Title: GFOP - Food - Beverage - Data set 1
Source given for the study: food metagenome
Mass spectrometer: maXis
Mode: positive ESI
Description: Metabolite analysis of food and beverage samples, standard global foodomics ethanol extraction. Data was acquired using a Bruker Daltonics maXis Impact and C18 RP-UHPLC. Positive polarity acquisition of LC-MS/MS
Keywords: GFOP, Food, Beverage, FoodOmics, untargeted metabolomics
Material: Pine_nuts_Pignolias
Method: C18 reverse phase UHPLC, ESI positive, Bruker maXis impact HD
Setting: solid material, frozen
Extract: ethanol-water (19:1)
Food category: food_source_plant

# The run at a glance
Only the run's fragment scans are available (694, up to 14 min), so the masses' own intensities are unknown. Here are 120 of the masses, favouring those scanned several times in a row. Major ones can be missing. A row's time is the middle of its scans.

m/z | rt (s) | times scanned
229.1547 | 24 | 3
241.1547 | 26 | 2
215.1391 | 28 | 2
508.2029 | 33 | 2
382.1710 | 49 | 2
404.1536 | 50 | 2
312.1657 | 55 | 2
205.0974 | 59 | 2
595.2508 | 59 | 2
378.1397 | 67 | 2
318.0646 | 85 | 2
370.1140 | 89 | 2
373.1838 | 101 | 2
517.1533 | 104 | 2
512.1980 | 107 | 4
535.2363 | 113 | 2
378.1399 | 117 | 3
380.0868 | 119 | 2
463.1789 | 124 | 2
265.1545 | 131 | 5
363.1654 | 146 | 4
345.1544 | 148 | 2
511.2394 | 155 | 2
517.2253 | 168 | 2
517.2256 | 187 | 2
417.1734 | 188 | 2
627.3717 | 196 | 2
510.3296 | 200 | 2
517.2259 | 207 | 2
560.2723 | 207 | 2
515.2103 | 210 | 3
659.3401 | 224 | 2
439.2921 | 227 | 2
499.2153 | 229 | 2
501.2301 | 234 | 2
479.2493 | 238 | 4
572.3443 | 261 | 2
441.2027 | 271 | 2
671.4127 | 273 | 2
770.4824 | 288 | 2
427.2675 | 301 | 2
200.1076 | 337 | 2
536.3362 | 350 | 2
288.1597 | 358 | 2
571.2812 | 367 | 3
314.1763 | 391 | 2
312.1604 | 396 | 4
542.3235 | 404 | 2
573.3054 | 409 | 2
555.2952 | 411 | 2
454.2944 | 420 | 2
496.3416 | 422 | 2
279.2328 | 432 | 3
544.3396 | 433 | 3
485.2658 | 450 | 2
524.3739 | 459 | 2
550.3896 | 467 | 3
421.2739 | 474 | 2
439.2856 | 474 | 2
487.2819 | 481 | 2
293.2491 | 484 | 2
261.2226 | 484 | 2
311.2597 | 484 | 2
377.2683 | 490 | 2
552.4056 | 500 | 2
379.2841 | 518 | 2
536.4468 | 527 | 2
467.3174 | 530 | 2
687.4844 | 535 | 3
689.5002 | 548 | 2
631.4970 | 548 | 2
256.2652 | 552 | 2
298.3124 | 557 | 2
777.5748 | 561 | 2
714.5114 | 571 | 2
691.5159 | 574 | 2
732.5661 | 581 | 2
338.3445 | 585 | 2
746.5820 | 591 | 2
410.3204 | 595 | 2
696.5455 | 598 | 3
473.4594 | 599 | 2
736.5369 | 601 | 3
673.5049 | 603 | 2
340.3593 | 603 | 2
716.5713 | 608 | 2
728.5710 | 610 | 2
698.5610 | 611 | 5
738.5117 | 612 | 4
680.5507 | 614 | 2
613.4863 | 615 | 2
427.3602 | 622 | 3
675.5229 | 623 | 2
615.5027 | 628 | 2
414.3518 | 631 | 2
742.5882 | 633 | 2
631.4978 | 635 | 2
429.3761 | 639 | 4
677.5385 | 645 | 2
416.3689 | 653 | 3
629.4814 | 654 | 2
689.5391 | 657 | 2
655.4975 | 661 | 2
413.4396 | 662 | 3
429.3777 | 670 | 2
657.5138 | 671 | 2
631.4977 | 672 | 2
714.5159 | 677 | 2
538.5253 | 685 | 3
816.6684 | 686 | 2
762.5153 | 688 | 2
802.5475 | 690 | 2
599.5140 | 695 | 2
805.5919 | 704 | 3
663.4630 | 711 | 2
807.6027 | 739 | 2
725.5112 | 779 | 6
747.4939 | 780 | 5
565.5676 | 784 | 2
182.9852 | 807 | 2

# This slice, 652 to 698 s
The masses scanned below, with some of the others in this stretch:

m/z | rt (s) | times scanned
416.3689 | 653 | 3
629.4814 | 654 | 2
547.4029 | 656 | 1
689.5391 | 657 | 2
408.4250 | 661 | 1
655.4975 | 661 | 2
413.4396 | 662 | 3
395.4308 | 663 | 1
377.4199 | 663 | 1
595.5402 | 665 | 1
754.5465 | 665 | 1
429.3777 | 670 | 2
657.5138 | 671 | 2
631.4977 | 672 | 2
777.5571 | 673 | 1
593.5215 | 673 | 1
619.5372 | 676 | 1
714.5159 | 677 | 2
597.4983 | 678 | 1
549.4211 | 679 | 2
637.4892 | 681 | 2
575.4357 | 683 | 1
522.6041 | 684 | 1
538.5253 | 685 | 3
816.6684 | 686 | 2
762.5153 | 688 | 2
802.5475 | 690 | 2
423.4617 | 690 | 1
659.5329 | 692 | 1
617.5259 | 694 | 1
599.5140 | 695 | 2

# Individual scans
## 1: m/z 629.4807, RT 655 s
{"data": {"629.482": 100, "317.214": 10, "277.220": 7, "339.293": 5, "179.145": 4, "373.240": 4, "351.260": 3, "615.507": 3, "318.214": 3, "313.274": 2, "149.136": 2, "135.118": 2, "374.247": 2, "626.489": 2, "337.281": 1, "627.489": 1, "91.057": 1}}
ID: Tentative composition C37H66NaO6+. This scan alone may not settle the call.

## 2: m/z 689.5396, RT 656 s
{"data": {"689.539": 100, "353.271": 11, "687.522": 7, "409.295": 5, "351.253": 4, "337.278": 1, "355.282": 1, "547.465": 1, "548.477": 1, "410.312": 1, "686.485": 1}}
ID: Tentative composition C40H74NaO7+.
Assigned peaks:
- 689.539 C40H74NaO7+ precursor
- 355.282 C19H40NaO4+
- 353.271 C21H37O4+

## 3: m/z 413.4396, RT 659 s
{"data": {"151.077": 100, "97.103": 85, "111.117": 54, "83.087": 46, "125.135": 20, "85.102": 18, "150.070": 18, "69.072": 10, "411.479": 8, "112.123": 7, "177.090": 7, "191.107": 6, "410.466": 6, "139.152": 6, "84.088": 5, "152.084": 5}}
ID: Tentative composition C27H57O2+.

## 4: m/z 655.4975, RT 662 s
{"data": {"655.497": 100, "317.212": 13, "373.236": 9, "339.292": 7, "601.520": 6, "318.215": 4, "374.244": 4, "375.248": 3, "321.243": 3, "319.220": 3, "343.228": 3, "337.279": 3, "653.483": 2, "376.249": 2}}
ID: Tentative composition C39H68NaO6+.
Assigned peaks:
- 655.497 C39H68NaO6+ precursor
- 343.228 C22H31O3+
- 339.292 C21H39O3+

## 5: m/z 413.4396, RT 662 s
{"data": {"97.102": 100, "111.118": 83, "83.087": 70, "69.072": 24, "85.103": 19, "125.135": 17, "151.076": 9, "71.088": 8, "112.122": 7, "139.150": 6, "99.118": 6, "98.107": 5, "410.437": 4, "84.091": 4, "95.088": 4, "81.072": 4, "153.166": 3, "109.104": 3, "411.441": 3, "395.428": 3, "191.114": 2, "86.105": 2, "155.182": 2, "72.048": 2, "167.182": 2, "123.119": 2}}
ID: Small ions: 139.150 C10H19+, 111.118 C8H15+, 99.118 C7H15+, 97.102 C7H13+. Formula: undetermined. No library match.

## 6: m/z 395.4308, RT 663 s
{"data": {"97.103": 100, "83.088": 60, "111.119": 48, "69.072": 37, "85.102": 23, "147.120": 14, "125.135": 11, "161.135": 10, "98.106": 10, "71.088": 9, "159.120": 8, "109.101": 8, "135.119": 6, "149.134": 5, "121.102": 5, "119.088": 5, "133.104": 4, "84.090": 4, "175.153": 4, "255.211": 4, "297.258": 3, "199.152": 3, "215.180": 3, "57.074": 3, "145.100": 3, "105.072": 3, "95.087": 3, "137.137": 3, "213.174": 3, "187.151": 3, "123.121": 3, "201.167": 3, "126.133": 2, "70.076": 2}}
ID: Small ions: 149.134 C11H17+, 109.101 C8H13+, 85.102 C6H13+. Formula: undetermined. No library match.

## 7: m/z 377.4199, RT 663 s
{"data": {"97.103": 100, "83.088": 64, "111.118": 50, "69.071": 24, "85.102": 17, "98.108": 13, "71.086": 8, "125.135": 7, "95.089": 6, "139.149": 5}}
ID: Small ions: 111.118 C8H15+, 85.102 C6H13+, 71.086 C5H11+, 69.071 C5H9+. Formula: undetermined. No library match.

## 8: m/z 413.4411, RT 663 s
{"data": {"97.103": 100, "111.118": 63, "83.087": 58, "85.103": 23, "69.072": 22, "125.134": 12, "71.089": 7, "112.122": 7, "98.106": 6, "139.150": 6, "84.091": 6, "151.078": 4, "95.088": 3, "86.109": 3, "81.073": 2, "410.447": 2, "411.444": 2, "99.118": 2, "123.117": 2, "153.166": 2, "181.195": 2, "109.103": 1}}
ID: Small ions: 111.118 C8H15+, 85.103 C6H13+. Formula: undetermined. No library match.

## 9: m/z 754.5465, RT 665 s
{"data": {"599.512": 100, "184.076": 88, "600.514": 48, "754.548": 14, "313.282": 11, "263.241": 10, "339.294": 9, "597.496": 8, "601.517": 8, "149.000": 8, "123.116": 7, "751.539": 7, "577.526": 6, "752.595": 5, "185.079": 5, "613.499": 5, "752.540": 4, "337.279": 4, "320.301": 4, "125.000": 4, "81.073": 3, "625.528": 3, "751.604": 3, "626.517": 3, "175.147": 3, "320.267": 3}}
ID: Ion formula C42H77NO8P+; adduct and structure open.
Assigned peaks:
- 754.548 C42H77NO8P+ precursor
- 613.499 C36H70O5P+
- 184.076 C12H10NO+
- 149.000 C4H6O4P+
- 123.116 C9H15+

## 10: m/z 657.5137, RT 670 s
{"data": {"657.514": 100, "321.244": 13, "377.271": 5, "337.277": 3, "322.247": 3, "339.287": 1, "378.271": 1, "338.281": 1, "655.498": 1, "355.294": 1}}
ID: Tentative composition C39H70NaO6+.
Assigned peaks:
- 657.514 C39H70NaO6+ precursor
- 377.271 C23H37O4+
- 339.287 C19H40NaO3+
- 337.277 C21H37O3+
- 321.244 C20H33O3+

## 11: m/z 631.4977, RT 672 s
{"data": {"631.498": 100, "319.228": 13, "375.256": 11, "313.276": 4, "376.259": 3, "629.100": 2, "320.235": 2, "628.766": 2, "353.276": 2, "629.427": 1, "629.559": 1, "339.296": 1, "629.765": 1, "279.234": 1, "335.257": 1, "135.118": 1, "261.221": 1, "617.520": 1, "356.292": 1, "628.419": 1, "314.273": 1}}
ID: C37H68NaO6+; most likely C37H68O6 as [M+Na]+. No structure assigned.

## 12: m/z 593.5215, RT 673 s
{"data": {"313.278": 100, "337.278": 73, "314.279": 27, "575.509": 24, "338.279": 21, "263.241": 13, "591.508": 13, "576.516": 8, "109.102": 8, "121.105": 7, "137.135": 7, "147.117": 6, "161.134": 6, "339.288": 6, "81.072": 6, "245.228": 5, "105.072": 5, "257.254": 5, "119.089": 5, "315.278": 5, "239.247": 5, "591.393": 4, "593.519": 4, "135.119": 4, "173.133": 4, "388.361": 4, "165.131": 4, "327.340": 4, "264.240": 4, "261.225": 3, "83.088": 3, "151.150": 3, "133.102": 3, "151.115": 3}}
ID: Losses from the precursor: H2O to 575.509. Small ions: 161.134 C12H17+, 147.117 C11H15+, 109.102 C8H13+. Formula: undetermined. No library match.

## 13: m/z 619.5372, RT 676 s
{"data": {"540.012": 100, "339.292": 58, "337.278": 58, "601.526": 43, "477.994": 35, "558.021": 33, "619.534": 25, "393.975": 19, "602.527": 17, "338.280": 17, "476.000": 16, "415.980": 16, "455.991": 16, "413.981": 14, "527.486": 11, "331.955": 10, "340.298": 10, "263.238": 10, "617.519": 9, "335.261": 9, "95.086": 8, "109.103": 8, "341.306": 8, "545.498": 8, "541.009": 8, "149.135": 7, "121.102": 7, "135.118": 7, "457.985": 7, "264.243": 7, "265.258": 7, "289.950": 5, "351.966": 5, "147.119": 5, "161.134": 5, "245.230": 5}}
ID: Tentative composition C39H71O5+. Some main peaks are unassigned, so the spectrum may be mixed.

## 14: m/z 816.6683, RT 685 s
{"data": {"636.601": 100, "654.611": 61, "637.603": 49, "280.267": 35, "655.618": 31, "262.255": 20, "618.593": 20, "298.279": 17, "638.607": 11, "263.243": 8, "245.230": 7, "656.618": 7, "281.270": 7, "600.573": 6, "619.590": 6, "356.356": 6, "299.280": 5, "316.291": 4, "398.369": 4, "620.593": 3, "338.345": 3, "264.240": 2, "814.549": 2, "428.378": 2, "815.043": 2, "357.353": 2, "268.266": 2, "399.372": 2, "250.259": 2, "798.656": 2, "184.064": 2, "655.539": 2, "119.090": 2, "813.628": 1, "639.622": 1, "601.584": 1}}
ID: Losses from the precursor: C6H10O5 to 654.611, C6H12O6 to 636.601. Formula: undetermined. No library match.

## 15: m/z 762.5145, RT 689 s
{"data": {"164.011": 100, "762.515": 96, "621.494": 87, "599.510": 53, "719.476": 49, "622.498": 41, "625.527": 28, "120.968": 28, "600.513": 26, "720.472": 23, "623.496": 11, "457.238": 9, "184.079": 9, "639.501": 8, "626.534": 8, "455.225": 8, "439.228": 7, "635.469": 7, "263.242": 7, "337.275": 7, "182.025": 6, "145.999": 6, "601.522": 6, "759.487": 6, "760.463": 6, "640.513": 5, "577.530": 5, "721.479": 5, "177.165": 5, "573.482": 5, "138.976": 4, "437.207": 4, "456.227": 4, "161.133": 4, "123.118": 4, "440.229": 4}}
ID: Losses from the precursor: C3H6 to 720.472, C2H8NO4P to 621.494. Formula: undetermined. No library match.

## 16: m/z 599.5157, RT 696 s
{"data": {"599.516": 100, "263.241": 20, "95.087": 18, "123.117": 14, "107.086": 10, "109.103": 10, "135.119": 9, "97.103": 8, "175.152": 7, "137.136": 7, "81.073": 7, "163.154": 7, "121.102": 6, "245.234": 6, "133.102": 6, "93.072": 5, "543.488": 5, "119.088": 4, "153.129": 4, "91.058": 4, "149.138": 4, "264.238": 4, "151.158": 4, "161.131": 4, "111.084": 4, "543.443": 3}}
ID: Small ions: 133.102 C10H13+, 121.102 C9H13+, 107.086 C8H11+, 97.103 C7H13+. Formula: undetermined. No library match.

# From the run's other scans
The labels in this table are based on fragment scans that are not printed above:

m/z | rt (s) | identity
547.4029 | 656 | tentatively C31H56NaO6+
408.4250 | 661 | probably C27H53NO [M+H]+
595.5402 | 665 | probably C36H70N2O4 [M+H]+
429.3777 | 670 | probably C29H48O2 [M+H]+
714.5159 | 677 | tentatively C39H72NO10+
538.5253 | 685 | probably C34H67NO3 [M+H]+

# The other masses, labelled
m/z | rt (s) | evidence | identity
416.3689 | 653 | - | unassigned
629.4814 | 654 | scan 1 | tentatively C37H66NaO6+
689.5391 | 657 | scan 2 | tentatively C40H74NaO7+
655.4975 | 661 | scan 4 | tentatively C39H68NaO6+
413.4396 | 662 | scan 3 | tentatively C27H57O2+
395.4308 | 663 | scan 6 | unassigned
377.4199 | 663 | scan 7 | unassigned
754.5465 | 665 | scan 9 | C42H77NO8P+
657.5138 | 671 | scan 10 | tentatively C39H70NaO6+
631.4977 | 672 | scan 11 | probably C37H68O6 [M+Na]+
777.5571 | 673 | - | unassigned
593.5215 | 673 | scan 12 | unassigned
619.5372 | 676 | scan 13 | tentatively C39H71O5+ (the spectrum may be mixed)
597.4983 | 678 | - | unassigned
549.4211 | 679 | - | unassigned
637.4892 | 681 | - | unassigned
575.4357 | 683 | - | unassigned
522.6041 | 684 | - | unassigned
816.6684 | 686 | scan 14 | unassigned
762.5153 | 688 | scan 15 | unassigned
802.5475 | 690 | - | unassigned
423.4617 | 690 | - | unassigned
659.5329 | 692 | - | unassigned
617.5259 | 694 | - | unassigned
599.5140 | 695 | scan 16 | unassigned